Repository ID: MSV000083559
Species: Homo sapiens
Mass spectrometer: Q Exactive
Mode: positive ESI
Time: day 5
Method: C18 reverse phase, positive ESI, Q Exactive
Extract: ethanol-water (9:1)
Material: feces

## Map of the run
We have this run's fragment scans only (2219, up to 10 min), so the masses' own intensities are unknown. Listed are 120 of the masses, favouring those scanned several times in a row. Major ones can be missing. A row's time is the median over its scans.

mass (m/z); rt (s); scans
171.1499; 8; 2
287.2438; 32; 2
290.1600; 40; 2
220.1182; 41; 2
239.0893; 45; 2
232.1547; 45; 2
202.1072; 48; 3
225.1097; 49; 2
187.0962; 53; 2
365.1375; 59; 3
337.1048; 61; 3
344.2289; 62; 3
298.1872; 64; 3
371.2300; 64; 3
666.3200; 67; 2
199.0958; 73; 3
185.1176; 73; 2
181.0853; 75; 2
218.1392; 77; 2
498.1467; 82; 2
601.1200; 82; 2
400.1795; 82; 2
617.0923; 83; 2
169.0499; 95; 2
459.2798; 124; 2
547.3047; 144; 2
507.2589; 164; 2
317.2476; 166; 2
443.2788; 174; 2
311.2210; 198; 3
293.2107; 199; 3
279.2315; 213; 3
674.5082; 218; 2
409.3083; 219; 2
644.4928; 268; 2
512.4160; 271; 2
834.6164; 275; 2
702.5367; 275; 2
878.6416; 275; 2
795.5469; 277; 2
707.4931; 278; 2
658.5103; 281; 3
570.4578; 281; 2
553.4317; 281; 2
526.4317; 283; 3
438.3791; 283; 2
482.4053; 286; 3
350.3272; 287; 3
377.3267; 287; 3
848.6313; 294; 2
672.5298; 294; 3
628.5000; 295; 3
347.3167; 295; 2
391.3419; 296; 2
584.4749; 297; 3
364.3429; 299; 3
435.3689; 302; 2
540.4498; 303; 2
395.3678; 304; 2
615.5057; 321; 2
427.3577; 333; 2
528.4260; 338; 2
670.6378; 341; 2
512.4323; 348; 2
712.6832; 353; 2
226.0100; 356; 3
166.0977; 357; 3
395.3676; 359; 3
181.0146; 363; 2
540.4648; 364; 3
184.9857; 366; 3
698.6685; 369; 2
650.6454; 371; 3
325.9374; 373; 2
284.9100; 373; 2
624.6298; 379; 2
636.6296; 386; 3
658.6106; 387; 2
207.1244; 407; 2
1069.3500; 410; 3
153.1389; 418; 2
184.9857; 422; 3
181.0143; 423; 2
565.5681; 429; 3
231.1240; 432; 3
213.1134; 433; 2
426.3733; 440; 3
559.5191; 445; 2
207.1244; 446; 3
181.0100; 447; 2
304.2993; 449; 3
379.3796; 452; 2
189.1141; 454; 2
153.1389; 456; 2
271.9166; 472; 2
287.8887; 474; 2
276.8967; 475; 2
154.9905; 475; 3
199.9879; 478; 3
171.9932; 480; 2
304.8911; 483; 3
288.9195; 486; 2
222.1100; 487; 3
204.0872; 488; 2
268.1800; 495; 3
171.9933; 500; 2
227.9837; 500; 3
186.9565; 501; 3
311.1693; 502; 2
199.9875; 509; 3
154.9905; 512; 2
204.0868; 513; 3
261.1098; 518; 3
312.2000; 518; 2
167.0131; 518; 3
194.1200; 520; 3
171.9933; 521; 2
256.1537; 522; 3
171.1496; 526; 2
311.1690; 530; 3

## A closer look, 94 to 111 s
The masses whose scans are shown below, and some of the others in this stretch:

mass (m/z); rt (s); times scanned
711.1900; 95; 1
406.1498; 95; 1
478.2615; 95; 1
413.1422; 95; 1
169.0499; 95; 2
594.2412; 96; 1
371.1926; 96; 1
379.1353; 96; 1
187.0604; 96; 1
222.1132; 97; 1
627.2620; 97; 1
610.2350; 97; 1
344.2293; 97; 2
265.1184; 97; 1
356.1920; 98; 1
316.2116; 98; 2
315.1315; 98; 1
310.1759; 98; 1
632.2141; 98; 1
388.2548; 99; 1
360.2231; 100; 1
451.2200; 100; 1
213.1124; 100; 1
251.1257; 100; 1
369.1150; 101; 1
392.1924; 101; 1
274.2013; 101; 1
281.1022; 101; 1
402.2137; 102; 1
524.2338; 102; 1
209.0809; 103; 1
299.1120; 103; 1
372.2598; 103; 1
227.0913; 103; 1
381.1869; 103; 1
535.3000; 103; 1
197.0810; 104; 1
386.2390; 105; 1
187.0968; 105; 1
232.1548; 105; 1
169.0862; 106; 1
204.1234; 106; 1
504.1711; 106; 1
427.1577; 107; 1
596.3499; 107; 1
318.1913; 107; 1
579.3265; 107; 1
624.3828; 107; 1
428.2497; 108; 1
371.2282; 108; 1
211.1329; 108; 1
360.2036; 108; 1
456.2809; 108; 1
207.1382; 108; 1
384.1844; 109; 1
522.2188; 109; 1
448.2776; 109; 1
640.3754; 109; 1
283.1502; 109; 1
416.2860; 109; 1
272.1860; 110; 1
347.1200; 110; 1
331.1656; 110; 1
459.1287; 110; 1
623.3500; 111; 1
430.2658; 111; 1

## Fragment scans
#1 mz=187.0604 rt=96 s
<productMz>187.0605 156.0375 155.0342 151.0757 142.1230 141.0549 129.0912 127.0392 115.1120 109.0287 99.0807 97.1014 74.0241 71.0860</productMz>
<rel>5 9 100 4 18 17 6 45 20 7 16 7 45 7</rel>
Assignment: Precursor loses CH4O to 155.0342, CH2O2 to 141.0549, C2H4O2 to 127.0392. Likely formula C8H10O5 ([M+H]+, ion C8H11O5+).

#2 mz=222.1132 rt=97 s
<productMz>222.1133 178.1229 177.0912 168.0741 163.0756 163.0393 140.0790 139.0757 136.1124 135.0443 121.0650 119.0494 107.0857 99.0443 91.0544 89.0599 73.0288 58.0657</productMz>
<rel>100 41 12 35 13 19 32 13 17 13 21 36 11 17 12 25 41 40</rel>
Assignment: Precursor loses CO2 to 178.1229, CH3NO to 177.0912, C3H9N to 163.0393, C3H2O3 to 136.1124. Best ion formula, uncertain: C12H16NO3+.
Structure candidates for C12H15NO3 [M+H]+, most likely first:
  Metaxalone, Cc1cc(C)cc(OCC2CN=C(O)O2)c1: 0.26
  none of these: 0.74

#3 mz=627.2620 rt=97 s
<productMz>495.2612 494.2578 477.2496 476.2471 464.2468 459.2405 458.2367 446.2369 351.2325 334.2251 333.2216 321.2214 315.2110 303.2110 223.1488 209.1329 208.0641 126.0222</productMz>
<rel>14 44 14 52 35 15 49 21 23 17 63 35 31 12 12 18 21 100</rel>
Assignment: Likely formula C26H43NO11S2 ([M+NH4]+, ion C26H47N2O11S2+).

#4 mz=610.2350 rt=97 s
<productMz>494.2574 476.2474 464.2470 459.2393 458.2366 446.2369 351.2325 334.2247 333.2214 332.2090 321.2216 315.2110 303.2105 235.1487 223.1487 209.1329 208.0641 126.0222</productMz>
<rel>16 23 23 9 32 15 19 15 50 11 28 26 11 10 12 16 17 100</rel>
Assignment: Comes out with scan 3, and the two masses fit one molecule, C26H43NO11S2, as [M+NH4]+ there and [M+H]+ here. The ion is then C26H44NO11S2+.

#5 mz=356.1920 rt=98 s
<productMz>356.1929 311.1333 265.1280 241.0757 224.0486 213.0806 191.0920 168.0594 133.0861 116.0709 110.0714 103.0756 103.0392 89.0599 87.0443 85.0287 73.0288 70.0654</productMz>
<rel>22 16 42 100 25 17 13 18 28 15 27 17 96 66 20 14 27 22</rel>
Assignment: Precursor loses C2H7N to 311.1333, C3H9NO2 to 265.1280. Best ion formula, uncertain: C14H30NO9+. A better scan would help confirm this.

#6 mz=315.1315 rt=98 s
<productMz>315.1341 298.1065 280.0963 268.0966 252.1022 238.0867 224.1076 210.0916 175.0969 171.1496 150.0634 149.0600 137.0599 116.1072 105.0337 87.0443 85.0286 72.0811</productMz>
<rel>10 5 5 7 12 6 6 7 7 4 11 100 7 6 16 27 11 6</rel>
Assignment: Fragments with one fitting formula: 87.0443 C4H7O2+, 85.0286 C4H5O2+, 72.0811 C4H10N+. Candidate ion formulas, none certain: C10H24N2O7P+, score 0.15; C15H20N2NaO4+, score 0.12.

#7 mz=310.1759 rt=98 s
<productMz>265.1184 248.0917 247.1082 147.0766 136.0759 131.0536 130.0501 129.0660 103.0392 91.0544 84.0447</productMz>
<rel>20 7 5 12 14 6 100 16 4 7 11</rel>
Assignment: Precursor loses C2H7N to 265.1184. Best ion formula, uncertain: C15H24N3O4+.

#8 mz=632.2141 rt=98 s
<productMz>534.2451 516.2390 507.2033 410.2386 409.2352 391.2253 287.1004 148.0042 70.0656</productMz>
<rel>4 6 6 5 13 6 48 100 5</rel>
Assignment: Elutes with scan 3, and the two masses fit one molecule, C26H43NO11S2, as [M+NH4]+ there and [M+Na]+ here. The ion is then C26H43NNaO11S2+.

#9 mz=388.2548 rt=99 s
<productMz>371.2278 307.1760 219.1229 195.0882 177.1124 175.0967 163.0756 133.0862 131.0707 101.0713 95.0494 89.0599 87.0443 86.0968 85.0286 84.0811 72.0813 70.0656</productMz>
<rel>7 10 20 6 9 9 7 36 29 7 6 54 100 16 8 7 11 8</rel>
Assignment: Tentatively Octaethylene glycol, OCCOCCOCCOCCOCCOCCOCCOCCO (C16H34O9, [M+NH4]+).
Structure candidates for C16H34O9 [M+NH4]+, most likely first:
  Octaethylene glycol, OCCOCCOCCOCCOCCOCCOCCOCCO: 0.62
  none of these: 0.38

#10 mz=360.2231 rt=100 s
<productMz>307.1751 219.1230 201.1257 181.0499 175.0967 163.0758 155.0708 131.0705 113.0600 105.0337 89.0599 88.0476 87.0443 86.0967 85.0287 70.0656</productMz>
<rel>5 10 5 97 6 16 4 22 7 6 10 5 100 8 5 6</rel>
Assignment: Best ion formula, uncertain: C14H34NO9+.

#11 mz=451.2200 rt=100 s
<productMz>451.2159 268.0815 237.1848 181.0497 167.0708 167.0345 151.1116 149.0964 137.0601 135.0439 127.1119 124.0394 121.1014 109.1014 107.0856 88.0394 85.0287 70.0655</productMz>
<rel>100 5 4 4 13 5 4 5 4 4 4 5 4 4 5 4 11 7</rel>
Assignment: Fragments with one fitting formula: 121.1014 C9H13+, 109.1014 C8H13+, 107.0856 C8H11+, 85.0287 C4H5O2+, 70.0655 C4H8N+.

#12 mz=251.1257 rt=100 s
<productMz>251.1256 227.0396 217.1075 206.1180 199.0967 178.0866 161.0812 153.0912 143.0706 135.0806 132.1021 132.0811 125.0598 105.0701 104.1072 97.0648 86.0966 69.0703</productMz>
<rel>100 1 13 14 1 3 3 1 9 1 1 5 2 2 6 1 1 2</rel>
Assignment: Best ion formula, uncertain: C12H20NaO4+.

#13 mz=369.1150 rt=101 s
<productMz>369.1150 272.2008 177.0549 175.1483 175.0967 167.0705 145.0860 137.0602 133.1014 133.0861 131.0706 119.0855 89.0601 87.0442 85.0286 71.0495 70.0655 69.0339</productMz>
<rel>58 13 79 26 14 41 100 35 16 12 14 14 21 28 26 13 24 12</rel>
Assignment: Fragments with one fitting formula: 133.1014 C10H13+, 89.0601 C4H9O2+, 87.0442 C4H7O2+, 85.0286 C4H5O2+, 70.0655 C4H8N+. Candidate ion formulas, none certain: C13H25N2O6S2+, score 0.09.

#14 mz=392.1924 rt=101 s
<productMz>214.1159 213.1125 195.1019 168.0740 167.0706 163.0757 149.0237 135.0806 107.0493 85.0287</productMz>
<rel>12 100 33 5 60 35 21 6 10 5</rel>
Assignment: [M+NH4]+ of C17H26O9; a weak lead is Dihydrosyringin, COc1cc(CCCO)cc(OC)c1OC1OC(CO)C(O)C(O)C1O or something close to it.

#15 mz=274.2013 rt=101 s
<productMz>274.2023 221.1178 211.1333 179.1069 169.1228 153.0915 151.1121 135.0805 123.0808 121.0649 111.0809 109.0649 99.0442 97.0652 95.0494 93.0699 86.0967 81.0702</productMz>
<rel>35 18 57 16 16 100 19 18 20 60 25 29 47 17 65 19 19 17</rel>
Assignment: Best ion formula, uncertain: C14H28NO4+.

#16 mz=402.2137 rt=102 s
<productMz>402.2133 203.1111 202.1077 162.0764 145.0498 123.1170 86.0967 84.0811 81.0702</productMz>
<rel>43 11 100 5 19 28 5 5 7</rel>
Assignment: Likely formula C19H31NO8 ([M+H]+, ion C19H32NO8+).
Structure candidates for C19H31NO8 [M+H]+, most likely first:
  CC1(C)CC(OC(=O)CCC(=O)O)CC(C)(C)N1CCOC(=O)CCC(=O)O (in silico): 0.22
  none of these: 0.78

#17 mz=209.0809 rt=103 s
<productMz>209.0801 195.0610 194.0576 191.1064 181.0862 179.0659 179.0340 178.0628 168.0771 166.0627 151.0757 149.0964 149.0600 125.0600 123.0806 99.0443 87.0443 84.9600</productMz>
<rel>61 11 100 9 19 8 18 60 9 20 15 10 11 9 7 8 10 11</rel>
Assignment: Precursor loses CO to 181.0862, C2H4O2 to 149.0600. Best ion formula, uncertain: C11H13O4+.

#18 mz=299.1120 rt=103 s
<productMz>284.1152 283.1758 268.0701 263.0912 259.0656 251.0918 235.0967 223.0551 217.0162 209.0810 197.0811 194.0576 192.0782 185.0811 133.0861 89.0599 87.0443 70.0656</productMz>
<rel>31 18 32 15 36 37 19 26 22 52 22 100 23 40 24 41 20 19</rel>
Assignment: Precursor loses CH5N to 268.0701, 2 H2O to 263.0912, CH2O2 + H2O to 235.0967. Fragments with one fitting formula: 89.0599 C4H9O2+, 87.0443 C4H7O2+, 70.0656 C4H8N+.

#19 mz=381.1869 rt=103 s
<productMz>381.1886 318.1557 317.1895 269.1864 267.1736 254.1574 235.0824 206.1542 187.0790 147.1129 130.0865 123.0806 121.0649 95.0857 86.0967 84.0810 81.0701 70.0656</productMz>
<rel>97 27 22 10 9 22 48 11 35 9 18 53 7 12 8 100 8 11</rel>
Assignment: Fragments with one fitting formula: 147.1129 C6H15N2O2+, 95.0857 C7H11+, 86.0967 C5H12N+, 84.0810 C5H10N+, 70.0656 C4H8N+. Candidate ion formulas, none certain: C16H33N2O4S2+, score 0.10.

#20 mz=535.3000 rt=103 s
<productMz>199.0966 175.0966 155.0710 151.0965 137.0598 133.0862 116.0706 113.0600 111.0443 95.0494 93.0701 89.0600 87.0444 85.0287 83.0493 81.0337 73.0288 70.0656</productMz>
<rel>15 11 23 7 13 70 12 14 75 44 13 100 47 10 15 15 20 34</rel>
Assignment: Fragments with one fitting formula: 155.0710 C8H11O3+, 89.0600 C4H9O2+, 87.0444 C4H7O2+, 73.0288 C3H5O2+, 70.0656 C4H8N+.

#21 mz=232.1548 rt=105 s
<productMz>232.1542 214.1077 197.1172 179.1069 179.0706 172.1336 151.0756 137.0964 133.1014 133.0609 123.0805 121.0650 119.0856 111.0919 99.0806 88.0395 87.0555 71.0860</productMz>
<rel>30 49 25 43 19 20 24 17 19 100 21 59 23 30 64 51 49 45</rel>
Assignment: Precursor loses H2O + NH3 to 197.1172, C2H4O2 to 172.1336. Best ion formula, uncertain: C11H22NO4+.

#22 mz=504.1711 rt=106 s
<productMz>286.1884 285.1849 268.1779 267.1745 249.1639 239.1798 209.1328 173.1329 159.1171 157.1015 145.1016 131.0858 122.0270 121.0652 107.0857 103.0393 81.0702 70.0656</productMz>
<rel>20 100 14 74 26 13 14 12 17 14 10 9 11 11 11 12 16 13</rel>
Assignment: Fragments with one fitting formula: 173.1329 C13H17+, 159.1171 C12H15+, 157.1015 C12H13+, 81.0702 C6H9+, 70.0656 C4H8N+.

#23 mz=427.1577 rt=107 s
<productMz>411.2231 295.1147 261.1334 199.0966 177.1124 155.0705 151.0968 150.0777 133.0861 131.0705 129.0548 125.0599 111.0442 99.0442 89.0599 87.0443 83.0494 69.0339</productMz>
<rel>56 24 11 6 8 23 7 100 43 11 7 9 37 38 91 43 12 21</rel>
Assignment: Precursor loses C5H8O4 to 295.1147. Likely formula C16H22N6O8 ([M+H]+, ion C16H23N6O8+). Likely class: Purine nucleosides. A better scan would help confirm this.
Structure candidates for C16H22N6O8 [M+H]+, most likely first:
  CC(O)C(NC(=O)N(C)c1ncnc2c1ncn2C1OC(CO)C(O)C1O)C(=O)O: 0.36
  none of these: 0.64

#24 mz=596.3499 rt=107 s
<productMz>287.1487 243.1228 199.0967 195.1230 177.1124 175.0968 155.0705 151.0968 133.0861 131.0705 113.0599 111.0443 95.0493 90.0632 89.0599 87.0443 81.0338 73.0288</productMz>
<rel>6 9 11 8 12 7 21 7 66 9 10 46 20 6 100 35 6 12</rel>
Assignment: Fragments with one fitting formula: 89.0599 C4H9O2+, 87.0443 C4H7O2+, 81.0338 C5H5O+, 73.0288 C3H5O2+.

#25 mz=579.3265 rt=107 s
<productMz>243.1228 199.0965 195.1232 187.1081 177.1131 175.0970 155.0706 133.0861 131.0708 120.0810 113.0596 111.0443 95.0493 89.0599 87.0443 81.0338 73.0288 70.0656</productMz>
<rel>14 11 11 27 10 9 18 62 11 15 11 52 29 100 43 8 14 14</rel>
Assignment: Fragments with one fitting formula: 120.0810 C8H10N+, 89.0599 C4H9O2+, 87.0443 C4H7O2+, 73.0288 C3H5O2+, 70.0656 C4H8N+.

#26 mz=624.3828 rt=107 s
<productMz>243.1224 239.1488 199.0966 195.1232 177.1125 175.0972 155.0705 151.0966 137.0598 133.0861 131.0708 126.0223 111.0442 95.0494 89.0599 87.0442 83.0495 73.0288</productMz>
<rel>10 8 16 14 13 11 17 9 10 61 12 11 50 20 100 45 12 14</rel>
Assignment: Fragments with one fitting formula: 131.0708 C6H11O3+, 89.0599 C4H9O2+, 87.0442 C4H7O2+, 83.0495 C5H7O+, 73.0288 C3H5O2+.

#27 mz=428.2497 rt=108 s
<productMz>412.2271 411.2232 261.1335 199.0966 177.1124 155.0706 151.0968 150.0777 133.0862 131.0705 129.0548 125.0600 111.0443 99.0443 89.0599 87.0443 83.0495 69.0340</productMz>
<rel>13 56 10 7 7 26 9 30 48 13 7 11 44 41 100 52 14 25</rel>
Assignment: Likely formula C18H34O10 ([M+NH4]+, ion C18H38NO10+).

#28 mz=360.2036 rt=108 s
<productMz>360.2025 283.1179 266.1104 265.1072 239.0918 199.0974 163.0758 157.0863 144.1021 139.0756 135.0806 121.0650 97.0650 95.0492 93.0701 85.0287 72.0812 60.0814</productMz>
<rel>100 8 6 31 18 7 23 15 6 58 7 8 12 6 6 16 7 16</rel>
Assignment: Likely formula C17H29NO7 ([M+H]+, ion C17H30NO7+).

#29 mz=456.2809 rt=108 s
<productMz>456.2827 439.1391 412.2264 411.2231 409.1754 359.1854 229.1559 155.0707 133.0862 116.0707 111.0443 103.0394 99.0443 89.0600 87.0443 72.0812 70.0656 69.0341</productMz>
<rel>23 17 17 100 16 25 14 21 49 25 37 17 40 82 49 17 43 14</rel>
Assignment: Precursor loses C2H7N to 411.2231. Fragments with one fitting formula: 155.0707 C8H11O3+, 116.0707 C5H10NO2+, 89.0600 C4H9O2+, 87.0443 C4H7O2+, 70.0656 C4H8N+. Candidate ion formulas, none certain: C20H42NO10+, score 0.34.

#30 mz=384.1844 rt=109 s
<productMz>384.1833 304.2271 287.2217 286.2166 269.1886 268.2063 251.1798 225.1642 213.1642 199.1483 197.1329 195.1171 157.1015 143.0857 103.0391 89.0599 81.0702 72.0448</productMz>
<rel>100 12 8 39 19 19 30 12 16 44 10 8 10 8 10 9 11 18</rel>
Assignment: Precursor loses SO3 to 304.2271. Likely formula C19H29NO5S ([M+H]+, ion C19H30NO5S+).

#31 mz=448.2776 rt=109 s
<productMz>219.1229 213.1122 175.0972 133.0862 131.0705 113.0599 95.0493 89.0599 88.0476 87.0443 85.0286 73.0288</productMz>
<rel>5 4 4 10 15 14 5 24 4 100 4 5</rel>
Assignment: Best ion formula, uncertain: C18H42NO11+.

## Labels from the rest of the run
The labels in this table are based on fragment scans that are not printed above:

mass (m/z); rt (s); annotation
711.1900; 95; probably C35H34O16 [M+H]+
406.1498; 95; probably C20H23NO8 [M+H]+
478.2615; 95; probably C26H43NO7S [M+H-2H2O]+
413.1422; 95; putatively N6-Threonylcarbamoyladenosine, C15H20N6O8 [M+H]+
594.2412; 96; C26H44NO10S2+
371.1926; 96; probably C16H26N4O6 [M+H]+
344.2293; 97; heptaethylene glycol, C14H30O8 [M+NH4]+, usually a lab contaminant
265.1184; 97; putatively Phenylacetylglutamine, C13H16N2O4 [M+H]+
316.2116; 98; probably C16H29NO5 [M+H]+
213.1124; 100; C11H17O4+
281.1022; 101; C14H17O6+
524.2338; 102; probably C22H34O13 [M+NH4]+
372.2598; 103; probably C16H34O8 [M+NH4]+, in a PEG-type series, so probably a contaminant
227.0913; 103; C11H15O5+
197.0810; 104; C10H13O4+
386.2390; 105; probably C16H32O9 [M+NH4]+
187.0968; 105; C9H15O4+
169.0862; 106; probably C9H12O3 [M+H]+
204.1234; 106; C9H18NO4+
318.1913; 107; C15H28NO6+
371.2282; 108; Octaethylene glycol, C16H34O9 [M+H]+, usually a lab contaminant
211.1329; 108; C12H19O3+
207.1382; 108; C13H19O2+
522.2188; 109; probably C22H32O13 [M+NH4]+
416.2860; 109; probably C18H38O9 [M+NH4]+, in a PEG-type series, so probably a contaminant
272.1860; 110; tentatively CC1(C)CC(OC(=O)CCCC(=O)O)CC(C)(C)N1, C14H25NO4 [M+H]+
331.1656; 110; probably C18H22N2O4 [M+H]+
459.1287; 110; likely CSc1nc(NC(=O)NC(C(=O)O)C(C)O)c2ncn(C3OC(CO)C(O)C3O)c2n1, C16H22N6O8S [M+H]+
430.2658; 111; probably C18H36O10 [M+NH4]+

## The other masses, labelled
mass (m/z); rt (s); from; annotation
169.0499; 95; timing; probably [M+H-H2O]+ of the molecule that gives 187.0604 (C8H10O5)
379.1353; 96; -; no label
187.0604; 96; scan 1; probably C8H10O5 [M+H]+
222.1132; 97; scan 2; tentatively C12H16NO3+
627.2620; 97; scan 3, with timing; probably [M+NH4]+ of the molecule that gives 610.2350 (C26H43NO11S2)
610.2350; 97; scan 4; probably C26H43NO11S2 [M+H]+
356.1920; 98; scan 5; tentatively C14H30NO9+
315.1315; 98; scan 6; no label
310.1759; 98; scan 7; tentatively C15H24N3O4+
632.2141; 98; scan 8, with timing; probably [M+Na]+ of the molecule that gives 610.2350 (C26H43NO11S2)
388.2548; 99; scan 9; tentatively Octaethylene glycol, C16H34O9 [M+NH4]+, usually a lab contaminant
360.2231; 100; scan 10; tentatively C14H34NO9+
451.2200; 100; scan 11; no label
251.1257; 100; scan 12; tentatively C12H20NaO4+
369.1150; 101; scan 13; no label
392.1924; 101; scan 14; tentatively Dihydrosyringin or an isomer, C17H26O9 [M+NH4]+
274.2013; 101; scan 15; tentatively C14H28NO4+
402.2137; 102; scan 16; probably C19H31NO8 [M+H]+
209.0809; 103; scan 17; tentatively C11H13O4+
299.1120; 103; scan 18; no label
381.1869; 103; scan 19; no label
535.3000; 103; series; likely a PEG-type polymer or detergent, one of a series 44.026 Da apart in neutral mass
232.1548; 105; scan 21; tentatively C11H22NO4+
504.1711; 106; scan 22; no label
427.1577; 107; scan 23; probably C16H22N6O8 [M+H]+
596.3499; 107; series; likely a PEG-type polymer or detergent, one of a series 44.026 Da apart in neutral mass
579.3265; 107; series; likely a PEG-type polymer or detergent, one of a series 44.026 Da apart in neutral mass
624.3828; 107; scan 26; no label
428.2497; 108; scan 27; probably C18H34O10 [M+NH4]+, in a PEG-type series, so probably a contaminant
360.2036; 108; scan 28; probably C17H29NO7 [M+H]+
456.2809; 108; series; likely a PEG-type polymer or detergent, one of a series 44.026 Da apart in neutral mass
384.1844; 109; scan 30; probably C19H29NO5S [M+H]+
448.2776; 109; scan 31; tentatively C18H42NO11+
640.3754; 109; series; likely a PEG-type polymer or detergent, one of a series 44.026 Da apart in neutral mass
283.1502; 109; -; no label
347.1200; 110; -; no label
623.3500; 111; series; likely a PEG-type polymer or detergent, one of a series 44.026 Da apart in neutral mass

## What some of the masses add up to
- At 96 s, 2 masses probably come from one molecule, C8H10O5: 187.0604 [M+H]+ and 169.0499 [M+H-H2O]+.
- At 97 s, 3 masses probably come from one molecule, C26H43NO11S2: 610.2350 [M+H]+, 632.2141 [M+Na]+ and 627.2620 [M+NH4]+.